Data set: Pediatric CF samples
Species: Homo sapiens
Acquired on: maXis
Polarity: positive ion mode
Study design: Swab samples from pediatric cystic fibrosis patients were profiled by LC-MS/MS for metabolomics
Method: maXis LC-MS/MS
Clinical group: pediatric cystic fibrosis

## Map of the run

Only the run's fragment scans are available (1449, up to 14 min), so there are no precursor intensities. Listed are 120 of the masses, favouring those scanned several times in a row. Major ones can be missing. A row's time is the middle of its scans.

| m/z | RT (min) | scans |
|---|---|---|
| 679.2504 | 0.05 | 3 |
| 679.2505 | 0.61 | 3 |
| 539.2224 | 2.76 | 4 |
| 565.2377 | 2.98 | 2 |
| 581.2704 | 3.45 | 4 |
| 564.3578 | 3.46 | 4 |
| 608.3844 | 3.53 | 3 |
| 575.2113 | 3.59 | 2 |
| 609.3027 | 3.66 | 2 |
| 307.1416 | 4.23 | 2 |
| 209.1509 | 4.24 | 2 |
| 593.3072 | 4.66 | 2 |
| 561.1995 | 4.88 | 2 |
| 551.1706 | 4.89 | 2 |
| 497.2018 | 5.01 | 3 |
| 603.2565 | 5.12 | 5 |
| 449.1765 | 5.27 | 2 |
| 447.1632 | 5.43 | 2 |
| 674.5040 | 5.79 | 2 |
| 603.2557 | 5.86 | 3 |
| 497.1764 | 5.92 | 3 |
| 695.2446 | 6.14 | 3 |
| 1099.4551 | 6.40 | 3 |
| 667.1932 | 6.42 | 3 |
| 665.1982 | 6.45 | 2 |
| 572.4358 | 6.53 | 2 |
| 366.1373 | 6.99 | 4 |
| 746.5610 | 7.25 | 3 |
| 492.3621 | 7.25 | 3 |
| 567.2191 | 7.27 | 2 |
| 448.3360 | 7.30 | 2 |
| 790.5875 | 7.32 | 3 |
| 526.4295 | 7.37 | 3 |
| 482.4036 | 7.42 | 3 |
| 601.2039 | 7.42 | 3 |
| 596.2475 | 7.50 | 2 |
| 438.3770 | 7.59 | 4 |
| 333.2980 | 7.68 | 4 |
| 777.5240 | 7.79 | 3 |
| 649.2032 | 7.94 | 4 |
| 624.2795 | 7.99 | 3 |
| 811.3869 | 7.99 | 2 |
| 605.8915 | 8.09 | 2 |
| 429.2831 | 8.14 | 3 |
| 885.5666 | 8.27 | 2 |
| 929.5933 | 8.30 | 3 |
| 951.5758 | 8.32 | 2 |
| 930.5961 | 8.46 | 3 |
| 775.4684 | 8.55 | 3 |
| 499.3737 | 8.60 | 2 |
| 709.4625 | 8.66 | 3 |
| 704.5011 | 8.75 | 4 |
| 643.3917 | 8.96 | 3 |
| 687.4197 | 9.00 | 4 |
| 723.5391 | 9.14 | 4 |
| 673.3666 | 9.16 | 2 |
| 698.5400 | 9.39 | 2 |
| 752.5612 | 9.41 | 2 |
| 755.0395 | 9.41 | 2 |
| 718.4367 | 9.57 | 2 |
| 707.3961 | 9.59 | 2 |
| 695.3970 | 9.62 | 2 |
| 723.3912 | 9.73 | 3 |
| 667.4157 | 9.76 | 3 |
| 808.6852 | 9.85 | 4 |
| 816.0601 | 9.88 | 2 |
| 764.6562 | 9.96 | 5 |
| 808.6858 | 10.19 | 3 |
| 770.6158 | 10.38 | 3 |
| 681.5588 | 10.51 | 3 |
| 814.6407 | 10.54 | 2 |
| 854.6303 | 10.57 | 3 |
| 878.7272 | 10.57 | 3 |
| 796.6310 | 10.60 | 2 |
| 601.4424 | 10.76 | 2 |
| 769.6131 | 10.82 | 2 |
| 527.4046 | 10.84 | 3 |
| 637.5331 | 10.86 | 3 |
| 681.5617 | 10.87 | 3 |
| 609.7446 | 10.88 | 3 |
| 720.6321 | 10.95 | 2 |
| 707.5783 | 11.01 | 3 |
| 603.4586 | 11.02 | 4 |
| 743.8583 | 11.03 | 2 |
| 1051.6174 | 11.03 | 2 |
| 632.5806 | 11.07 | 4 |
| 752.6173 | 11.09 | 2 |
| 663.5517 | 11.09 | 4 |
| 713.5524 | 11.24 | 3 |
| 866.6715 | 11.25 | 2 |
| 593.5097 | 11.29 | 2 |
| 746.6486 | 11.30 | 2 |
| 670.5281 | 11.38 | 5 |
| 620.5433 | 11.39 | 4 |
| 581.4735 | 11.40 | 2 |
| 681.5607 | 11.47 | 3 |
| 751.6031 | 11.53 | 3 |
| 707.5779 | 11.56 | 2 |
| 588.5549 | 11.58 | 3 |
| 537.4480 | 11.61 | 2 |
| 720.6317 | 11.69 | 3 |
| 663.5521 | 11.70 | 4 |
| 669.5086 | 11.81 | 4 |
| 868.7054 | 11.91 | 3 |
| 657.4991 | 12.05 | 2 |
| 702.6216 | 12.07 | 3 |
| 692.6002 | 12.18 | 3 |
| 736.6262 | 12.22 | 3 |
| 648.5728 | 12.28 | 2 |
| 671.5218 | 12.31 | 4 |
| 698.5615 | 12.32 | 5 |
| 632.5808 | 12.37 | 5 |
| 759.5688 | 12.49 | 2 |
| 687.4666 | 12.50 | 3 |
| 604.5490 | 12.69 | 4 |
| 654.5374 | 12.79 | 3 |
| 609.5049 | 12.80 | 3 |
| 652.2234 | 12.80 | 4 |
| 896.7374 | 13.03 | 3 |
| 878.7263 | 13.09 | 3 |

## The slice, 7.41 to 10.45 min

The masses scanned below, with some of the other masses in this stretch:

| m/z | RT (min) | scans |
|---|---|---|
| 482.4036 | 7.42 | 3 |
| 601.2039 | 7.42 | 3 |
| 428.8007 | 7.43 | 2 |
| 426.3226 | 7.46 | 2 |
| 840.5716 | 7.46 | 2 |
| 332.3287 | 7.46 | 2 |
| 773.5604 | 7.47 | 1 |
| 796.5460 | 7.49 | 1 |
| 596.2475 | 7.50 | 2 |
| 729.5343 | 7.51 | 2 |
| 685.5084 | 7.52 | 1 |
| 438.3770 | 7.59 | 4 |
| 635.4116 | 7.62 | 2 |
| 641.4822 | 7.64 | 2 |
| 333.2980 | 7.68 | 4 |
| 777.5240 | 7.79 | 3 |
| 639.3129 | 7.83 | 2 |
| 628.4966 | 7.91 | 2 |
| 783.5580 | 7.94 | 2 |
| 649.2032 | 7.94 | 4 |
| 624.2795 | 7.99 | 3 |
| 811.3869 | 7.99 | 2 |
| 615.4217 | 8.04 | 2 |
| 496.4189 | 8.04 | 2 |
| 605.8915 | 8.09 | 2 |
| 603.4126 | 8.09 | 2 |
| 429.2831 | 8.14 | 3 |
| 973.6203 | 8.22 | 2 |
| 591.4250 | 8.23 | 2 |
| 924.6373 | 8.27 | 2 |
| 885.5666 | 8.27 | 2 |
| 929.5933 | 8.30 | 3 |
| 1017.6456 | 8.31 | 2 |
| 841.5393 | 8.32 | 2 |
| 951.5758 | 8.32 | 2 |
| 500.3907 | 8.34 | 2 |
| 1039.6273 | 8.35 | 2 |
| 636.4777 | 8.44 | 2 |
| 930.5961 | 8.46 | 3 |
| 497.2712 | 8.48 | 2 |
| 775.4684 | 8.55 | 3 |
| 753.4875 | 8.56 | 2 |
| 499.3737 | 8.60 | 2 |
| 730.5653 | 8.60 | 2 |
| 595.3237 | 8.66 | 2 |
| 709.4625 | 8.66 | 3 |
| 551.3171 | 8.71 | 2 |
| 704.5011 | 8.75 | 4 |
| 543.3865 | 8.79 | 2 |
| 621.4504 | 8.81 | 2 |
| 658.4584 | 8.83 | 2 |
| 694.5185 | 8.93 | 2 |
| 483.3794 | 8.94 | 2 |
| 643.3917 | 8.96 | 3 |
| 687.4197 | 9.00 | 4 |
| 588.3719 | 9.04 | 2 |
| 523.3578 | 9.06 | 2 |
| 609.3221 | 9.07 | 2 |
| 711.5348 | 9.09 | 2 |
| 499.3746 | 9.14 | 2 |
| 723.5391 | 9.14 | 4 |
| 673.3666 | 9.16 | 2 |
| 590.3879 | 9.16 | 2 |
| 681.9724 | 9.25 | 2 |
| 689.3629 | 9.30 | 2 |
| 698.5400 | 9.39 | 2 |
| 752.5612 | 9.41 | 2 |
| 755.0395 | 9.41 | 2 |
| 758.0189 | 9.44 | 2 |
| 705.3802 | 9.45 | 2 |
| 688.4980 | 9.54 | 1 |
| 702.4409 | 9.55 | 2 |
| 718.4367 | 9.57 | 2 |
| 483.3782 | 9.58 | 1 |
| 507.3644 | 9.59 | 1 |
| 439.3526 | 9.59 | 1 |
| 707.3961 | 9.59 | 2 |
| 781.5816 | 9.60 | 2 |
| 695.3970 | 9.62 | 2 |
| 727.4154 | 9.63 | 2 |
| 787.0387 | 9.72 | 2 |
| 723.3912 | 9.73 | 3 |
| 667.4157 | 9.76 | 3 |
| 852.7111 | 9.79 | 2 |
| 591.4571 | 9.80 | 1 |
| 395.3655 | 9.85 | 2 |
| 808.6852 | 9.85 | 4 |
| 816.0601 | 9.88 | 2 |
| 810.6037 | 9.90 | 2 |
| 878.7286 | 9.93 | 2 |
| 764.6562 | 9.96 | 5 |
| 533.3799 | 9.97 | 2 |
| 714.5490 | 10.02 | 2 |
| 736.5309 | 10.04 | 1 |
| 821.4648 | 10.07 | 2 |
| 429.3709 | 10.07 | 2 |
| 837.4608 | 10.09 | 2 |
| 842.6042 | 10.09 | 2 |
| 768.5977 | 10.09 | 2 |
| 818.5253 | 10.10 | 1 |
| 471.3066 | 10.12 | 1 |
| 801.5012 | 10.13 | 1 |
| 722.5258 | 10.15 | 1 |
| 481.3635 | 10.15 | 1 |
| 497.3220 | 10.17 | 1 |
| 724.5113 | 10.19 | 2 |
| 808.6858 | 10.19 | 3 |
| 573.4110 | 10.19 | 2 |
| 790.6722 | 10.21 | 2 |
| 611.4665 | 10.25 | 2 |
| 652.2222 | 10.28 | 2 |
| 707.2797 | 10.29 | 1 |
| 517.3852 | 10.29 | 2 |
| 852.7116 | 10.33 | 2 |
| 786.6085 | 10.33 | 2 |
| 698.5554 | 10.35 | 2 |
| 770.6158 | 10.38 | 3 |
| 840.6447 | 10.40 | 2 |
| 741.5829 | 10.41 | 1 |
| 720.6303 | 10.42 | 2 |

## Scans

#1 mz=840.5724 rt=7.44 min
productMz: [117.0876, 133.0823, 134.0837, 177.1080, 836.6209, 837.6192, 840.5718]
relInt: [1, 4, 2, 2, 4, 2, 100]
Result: Ion formula probably C46H83NO10P+. A better scan would help confirm this.

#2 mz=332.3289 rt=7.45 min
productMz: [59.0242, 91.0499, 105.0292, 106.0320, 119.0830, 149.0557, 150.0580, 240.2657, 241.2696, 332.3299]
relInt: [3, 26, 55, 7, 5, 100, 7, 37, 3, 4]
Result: Ion formula probably C23H42N+. A better scan would help confirm this. Some main peaks are unassigned, so the spectrum may be mixed.

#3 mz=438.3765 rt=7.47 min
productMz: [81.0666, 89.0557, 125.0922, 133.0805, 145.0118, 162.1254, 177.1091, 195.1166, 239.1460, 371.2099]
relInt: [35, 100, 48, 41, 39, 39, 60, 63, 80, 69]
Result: Ion formula probably C23H52NO6+. A better scan would help confirm this. Some main peaks are unassigned, so the spectrum may be mixed.

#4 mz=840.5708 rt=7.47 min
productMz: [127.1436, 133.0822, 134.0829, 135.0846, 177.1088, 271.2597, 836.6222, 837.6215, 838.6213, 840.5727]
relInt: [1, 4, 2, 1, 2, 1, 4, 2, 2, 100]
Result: Ion formula probably C46H83NO10P+. A better scan would help confirm this.

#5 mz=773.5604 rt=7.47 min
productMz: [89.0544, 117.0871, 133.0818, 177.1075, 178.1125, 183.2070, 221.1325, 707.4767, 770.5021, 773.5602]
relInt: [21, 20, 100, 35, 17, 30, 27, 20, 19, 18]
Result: Ion formula probably C39H81O14+. Some main peaks are unassigned, so the spectrum may be mixed.

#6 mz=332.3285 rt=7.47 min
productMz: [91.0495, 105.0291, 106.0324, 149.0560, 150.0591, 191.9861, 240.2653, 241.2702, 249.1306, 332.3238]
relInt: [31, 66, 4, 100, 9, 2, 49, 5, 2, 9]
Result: Ion formula probably C23H42N+. A better scan would help confirm this. Some main peaks are unassigned, so the spectrum may be mixed.

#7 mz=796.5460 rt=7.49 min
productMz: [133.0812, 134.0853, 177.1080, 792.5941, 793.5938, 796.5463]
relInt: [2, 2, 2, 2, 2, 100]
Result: Ion formula probably C44H79NO9P+. A better scan would help confirm this.

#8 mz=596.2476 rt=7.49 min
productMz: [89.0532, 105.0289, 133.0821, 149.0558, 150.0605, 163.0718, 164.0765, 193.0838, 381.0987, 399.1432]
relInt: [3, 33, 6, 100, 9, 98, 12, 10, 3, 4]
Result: Ion formula probably C32H38NO10+. This ion alone may not settle the call. Some main peaks are unassigned, so the spectrum may be mixed.

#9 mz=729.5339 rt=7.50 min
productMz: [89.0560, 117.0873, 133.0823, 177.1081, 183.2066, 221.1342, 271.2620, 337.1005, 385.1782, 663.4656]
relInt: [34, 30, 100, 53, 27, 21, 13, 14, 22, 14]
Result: Ion formula probably C37H77O13+. A better scan would help confirm this. Some main peaks are unassigned, so the spectrum may be mixed.

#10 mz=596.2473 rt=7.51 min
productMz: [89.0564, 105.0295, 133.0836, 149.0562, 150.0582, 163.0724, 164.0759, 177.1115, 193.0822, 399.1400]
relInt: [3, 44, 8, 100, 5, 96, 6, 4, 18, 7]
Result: Ion formula probably C32H38NO10+. This ion alone may not settle the call. Some main peaks are unassigned, so the spectrum may be mixed.

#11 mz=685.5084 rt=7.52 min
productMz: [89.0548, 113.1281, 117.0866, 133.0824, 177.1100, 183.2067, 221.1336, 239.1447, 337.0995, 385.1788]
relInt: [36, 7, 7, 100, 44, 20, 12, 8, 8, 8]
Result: Ion formula probably C35H73O12+. Some main peaks are unassigned, so the spectrum may be mixed.

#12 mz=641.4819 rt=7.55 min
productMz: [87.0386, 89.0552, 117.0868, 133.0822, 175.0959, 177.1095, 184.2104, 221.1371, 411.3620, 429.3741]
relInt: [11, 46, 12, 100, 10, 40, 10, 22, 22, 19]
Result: Likely formula C33H68O11 ([M+H]+, ion C33H69O11+). Some main peaks are unassigned, so the spectrum may be mixed.

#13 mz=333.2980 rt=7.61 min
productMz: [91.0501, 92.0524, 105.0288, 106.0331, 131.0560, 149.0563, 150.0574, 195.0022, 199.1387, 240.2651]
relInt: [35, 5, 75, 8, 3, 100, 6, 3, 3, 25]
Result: Ion formula probably C19H41O4+. A better scan would help confirm this. Some main peaks are unassigned, so the spectrum may be mixed.

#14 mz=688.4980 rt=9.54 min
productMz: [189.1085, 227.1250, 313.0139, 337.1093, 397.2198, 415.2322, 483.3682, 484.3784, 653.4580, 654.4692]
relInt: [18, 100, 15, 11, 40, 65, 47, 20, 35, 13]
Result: Ion formula C37H70NO10+; adduct and structure open. A better scan would help confirm this.

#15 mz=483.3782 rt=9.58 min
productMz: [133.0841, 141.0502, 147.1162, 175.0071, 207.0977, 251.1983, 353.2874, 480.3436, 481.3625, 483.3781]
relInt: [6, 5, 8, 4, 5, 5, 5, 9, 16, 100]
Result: Ion formula probably C30H52NaO3+. A better scan would help confirm this.

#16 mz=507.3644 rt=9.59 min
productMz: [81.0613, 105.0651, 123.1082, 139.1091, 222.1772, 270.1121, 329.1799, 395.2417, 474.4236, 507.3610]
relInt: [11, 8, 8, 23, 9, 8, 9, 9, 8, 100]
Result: Ion formula probably C28H52NaO6+.

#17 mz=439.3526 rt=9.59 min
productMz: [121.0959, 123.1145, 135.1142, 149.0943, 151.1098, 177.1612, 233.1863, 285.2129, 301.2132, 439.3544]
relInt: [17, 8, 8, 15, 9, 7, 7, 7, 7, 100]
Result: No annotation.

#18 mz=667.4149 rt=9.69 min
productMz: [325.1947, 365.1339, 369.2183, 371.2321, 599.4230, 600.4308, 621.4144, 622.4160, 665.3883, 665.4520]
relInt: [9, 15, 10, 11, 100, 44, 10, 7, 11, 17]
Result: Ion formula probably C38H60NaO8+. A better scan would help confirm this.

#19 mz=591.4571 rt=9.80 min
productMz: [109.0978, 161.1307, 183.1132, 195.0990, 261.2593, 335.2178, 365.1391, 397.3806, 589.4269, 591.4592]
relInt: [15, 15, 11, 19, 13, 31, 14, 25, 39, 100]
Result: Ion formula probably C34H64NaO6+.

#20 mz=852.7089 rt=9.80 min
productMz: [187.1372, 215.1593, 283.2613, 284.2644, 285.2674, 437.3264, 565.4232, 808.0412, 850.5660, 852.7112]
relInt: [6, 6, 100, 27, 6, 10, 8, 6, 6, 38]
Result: Ion formula probably C54H94NO6+.

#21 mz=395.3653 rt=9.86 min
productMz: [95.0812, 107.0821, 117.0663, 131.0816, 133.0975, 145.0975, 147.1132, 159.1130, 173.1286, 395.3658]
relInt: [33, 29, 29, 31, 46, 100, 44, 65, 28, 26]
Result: Ion formula C29H47+; adduct and structure open. A better scan would help confirm this. Some main peaks are unassigned, so the spectrum may be mixed.

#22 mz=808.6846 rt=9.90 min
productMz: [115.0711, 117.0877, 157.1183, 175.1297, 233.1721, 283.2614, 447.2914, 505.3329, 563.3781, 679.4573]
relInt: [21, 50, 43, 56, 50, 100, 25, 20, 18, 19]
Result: Ion formula probably C45H94NO10+. A better scan would help confirm this. Some main peaks are unassigned, so the spectrum may be mixed.

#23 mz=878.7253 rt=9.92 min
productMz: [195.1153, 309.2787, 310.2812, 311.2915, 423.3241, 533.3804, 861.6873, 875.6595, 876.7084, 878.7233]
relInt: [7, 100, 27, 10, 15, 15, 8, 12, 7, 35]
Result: Not annotated.

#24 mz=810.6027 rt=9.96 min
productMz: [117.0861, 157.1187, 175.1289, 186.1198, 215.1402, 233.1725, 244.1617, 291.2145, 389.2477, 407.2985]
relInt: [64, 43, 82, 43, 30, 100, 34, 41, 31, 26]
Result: Ion formula probably C46H85NO8P+. A better scan would help confirm this.

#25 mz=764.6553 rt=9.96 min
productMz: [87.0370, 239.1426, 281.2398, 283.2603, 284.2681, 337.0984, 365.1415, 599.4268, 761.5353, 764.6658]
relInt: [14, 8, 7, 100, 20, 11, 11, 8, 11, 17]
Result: Ion formula probably C43H90NO9+. A better scan would help confirm this. Some main peaks are unassigned, so the spectrum may be mixed.

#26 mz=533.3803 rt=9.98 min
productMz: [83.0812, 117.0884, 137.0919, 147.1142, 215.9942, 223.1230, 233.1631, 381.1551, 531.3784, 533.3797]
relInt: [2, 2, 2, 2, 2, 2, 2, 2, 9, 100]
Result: Ion formula probably C30H54NaO6+. This ion alone may not settle the call.

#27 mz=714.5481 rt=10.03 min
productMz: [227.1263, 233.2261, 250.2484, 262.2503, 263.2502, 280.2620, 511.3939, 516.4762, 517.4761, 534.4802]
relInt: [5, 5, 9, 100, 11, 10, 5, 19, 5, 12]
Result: Ion formula C40H76NO9+; adduct and structure open. A better scan would help confirm this. Some main peaks are unassigned, so the spectrum may be mixed.

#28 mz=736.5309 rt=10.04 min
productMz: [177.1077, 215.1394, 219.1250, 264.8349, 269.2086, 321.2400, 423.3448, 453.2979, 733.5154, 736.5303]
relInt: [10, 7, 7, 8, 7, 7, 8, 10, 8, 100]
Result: Ion formula C40H75NNaO9+; adduct and structure open. This ion alone may not settle the call.

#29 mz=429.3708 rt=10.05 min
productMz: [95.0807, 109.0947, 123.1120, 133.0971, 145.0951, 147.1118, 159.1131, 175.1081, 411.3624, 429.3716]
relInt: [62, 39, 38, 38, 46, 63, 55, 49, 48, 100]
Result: Ion formula C29H49O2+; adduct and structure open. Some main peaks are unassigned, so the spectrum may be mixed.

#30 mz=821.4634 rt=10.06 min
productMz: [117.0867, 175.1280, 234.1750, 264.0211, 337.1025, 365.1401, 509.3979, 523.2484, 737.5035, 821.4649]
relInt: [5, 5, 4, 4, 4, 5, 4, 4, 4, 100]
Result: Ion formula probably C42H70NaO14+. A better scan would help confirm this.

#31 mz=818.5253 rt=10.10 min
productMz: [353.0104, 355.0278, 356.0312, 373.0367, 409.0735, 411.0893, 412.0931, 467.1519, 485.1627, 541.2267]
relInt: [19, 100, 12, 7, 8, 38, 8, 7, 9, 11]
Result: Ion formula probably C42H76NO14+. This ion alone may not settle the call. (p = 0.82)

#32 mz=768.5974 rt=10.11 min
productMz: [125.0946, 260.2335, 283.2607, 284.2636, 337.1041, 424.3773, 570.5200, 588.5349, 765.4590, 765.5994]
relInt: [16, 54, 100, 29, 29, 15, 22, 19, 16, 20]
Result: Mass differences fit C6H12O6 to 588.5349. Ion formula probably C44H82NO9+. A better scan would help confirm this.

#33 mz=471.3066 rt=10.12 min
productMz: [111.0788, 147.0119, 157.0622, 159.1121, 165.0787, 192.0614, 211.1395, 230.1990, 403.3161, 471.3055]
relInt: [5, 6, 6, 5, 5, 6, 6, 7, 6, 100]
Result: Ion formula C27H44NaO5+; adduct and structure open. This ion alone may not settle the call.

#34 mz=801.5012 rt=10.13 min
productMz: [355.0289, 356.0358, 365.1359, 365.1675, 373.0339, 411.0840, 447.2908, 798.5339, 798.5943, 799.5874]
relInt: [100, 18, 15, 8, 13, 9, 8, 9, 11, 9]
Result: Ion formula probably C42H73O14+. A better scan would help confirm this. (p = 0.80)

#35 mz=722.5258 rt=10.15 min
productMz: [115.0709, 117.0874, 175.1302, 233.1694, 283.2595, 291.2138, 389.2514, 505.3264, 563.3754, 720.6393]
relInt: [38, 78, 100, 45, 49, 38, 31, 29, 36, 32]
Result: Unknown.

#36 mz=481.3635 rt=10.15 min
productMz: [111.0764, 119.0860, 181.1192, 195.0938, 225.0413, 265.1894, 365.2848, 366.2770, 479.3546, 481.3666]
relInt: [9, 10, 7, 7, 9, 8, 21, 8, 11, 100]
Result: By mass alone: 119.0860 C9H11+.

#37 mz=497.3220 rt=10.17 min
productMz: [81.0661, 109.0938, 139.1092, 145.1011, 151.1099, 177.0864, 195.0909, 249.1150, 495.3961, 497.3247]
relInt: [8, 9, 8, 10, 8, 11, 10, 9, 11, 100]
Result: Ion formula C29H46NaO5+; adduct and structure open. This ion alone may not settle the call.

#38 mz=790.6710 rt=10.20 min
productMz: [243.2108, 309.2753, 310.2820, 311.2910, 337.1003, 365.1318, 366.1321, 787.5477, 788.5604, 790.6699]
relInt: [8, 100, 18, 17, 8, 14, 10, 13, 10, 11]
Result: Ion formula probably C45H92NO9+. A better scan would help confirm this. Some main peaks are unassigned, so the spectrum may be mixed.

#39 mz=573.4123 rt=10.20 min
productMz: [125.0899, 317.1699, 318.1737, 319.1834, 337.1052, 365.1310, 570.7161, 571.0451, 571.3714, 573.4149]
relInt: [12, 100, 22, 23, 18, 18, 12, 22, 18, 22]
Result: Ion formula probably C33H58NaO6+. A better scan would help confirm this. Some main peaks are unassigned, so the spectrum may be mixed.

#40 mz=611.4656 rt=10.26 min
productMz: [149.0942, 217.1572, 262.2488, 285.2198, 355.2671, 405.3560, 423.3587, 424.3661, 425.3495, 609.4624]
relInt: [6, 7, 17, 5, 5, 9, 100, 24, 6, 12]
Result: Ion formula probably C39H63O5+. A better scan would help confirm this. (p = 0.82)

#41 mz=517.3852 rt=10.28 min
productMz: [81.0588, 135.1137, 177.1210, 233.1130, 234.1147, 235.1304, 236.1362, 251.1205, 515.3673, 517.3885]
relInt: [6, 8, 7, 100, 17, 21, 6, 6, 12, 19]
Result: Ion formula probably C30H54NaO5+. This ion alone may not settle the call. (p = 0.73)

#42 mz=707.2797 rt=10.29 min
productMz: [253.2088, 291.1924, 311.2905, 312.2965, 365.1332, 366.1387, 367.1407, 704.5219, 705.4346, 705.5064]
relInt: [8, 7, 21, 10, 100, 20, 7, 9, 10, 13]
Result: Ion formula probably C40H44NaO10+. (p = 0.60)

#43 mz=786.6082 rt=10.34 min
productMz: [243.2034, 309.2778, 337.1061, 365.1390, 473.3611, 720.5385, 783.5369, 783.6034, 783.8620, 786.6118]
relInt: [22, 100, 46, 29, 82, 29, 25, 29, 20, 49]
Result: Ion formula probably C43H85N3O7P+. A better scan would help confirm this.

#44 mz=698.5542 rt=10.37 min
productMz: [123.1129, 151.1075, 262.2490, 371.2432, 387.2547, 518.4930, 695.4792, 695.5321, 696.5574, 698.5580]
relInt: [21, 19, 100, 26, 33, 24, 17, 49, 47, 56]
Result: Mass differences fit C6H12O6 to 518.4930. Ion formula C40H76NO8+; adduct and structure open. A better scan would help confirm this.

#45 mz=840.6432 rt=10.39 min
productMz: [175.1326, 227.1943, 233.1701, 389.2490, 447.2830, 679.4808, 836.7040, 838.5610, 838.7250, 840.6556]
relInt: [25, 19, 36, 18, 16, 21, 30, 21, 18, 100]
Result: Ion formula probably C44H90NO13+. A better scan would help confirm this.

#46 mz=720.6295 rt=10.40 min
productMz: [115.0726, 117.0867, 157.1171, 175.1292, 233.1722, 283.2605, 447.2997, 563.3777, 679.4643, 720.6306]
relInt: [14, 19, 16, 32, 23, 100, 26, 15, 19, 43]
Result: Ion formula probably C41H86NO8+. A better scan would help confirm this. Some main peaks are unassigned, so the spectrum may be mixed.

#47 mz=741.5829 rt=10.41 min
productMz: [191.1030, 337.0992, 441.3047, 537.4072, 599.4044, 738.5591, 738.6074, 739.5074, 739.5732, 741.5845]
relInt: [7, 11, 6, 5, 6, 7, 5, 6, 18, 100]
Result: Ion formula probably C40H83N2NaO6P+. This ion alone may not settle the call.

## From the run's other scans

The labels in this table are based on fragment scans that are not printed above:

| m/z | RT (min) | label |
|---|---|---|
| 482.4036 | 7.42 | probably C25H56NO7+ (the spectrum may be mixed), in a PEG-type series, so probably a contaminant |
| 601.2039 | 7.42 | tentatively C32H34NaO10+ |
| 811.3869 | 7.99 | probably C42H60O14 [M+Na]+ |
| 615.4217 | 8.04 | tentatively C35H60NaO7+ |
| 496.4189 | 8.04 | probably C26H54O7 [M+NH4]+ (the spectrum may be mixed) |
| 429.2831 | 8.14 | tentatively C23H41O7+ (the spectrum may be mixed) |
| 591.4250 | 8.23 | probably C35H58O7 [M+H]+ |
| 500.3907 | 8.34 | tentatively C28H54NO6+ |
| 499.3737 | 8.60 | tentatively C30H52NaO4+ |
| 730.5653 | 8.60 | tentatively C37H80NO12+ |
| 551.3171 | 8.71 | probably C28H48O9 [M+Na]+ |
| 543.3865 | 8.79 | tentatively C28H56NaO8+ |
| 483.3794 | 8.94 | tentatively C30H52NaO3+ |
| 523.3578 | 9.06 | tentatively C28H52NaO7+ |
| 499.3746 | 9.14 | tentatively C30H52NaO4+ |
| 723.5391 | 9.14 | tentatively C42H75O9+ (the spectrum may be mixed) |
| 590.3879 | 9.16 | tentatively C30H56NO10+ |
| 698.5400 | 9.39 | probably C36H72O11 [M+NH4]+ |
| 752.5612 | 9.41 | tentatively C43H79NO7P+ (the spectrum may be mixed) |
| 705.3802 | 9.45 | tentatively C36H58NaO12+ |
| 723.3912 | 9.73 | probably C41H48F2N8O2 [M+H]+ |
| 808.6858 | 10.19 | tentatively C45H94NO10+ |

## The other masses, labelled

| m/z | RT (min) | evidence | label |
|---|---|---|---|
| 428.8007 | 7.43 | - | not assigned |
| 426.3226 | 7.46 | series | probably an ethoxylated polymer, one of a series 44.026 Da apart in neutral mass |
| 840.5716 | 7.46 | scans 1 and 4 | tentatively C46H83NO10P+ |
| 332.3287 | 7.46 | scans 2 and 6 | tentatively C23H42N+ (the spectrum may be mixed) |
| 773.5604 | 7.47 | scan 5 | tentatively C39H81O14+ (the spectrum may be mixed) |
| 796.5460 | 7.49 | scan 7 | tentatively C44H79NO9P+ |
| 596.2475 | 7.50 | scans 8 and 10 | tentatively C32H38NO10+ (the spectrum may be mixed) |
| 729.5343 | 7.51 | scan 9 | tentatively C37H77O13+ (the spectrum may be mixed) |
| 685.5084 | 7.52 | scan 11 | tentatively C35H73O12+ (the spectrum may be mixed) |
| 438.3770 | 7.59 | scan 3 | tentatively C23H52NO6+ (the spectrum may be mixed), in a PEG-type series, so probably a contaminant |
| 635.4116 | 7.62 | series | probably an ethoxylated polymer, one of a series 44.026 Da apart in neutral mass |
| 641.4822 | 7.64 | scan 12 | probably C33H68O11 [M+H]+ (the spectrum may be mixed) |
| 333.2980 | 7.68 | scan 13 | tentatively C19H41O4+ (the spectrum may be mixed) |
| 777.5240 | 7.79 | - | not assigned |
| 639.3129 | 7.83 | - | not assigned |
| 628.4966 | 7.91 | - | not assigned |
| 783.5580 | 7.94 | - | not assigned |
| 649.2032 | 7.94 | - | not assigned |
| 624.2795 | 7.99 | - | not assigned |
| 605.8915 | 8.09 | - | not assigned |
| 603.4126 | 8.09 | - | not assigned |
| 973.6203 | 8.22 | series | probably an ethoxylated polymer, one of a series 44.026 Da apart in neutral mass |
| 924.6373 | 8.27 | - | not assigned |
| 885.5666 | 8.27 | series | probably an ethoxylated polymer, one of a series 44.026 Da apart in neutral mass |
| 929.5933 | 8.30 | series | probably an ethoxylated polymer, one of a series 44.026 Da apart in neutral mass |
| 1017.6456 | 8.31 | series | probably an ethoxylated polymer, one of a series 44.026 Da apart in neutral mass |
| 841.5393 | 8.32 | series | probably an ethoxylated polymer, one of a series 44.026 Da apart in neutral mass |
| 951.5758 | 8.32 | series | probably an ethoxylated polymer, one of a series 44.026 Da apart in neutral mass |
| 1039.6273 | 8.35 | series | probably an ethoxylated polymer, one of a series 44.026 Da apart in neutral mass |
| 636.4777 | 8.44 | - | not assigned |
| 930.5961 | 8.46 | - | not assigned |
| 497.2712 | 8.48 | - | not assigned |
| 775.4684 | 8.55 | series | probably an ethoxylated polymer, one of a series 44.026 Da apart in neutral mass |
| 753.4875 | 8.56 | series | probably an ethoxylated polymer, one of a series 44.026 Da apart in neutral mass |
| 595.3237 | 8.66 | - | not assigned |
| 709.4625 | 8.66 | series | probably an ethoxylated polymer, one of a series 44.026 Da apart in neutral mass |
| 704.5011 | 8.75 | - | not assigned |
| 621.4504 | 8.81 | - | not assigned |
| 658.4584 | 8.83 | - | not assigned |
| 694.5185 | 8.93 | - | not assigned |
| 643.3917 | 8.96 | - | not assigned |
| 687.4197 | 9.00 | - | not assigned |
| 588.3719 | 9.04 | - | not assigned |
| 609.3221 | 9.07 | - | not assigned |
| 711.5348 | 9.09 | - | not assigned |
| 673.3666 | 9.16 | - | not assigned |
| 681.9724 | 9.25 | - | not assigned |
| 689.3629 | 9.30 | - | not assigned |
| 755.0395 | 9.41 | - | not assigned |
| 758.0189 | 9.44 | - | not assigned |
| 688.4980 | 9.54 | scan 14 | probably C37H70NO10+ |
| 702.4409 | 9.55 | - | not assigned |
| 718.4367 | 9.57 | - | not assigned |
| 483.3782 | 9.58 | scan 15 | tentatively C30H52NaO3+ |
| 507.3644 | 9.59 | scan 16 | tentatively C28H52NaO6+ |
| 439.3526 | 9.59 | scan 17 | not assigned |
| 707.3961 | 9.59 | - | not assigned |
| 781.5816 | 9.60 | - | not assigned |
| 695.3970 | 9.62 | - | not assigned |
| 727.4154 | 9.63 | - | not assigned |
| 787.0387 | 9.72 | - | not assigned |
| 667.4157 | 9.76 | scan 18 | tentatively C38H60NaO8+ |
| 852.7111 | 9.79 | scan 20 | tentatively C54H94NO6+ |
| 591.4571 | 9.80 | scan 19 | tentatively C34H64NaO6+ |
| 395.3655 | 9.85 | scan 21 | probably C29H47+ (the spectrum may be mixed) |
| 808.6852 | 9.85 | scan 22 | tentatively C45H94NO10+ (the spectrum may be mixed) |
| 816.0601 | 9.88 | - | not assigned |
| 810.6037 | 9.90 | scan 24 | tentatively C46H85NO8P+ |
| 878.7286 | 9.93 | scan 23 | not assigned |
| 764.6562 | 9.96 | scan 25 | tentatively C43H90NO9+ (the spectrum may be mixed) |
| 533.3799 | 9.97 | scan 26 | tentatively C30H54NaO6+ |
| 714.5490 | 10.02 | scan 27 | probably C40H76NO9+ (the spectrum may be mixed) |
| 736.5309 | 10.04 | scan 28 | probably C40H75NNaO9+ |
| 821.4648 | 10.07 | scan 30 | tentatively C42H70NaO14+ |
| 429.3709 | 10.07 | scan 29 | probably C29H49O2+ (the spectrum may be mixed) |
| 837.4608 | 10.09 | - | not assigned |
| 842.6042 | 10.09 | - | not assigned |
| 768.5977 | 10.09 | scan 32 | tentatively C44H82NO9+ |
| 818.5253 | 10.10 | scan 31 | tentatively C42H76NO14+ |
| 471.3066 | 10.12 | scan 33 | probably C27H44NaO5+ |
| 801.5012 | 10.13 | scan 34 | tentatively C42H73O14+ |
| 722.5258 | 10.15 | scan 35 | not assigned |
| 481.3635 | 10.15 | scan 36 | not assigned |
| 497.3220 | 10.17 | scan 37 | probably C29H46NaO5+ |
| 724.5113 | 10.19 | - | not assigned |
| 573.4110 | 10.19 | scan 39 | tentatively C33H58NaO6+ (the spectrum may be mixed) |
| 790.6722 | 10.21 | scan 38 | tentatively C45H92NO9+ (the spectrum may be mixed) |
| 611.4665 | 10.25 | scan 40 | tentatively C39H63O5+ |
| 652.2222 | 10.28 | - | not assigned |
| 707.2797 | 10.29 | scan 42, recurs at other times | tentatively C40H44NaO10+ (perhaps background, or a peak's tail) |
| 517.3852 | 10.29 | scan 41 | tentatively C30H54NaO5+ |
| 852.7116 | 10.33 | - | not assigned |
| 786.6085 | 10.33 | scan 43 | tentatively C43H85N3O7P+ |
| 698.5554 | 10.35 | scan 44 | probably C40H76NO8+ |
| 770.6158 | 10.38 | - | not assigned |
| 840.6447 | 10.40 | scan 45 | tentatively C44H90NO13+ |
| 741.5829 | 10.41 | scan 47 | tentatively C40H83N2NaO6P+ |
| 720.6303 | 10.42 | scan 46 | tentatively C41H86NO8+ (the spectrum may be mixed) |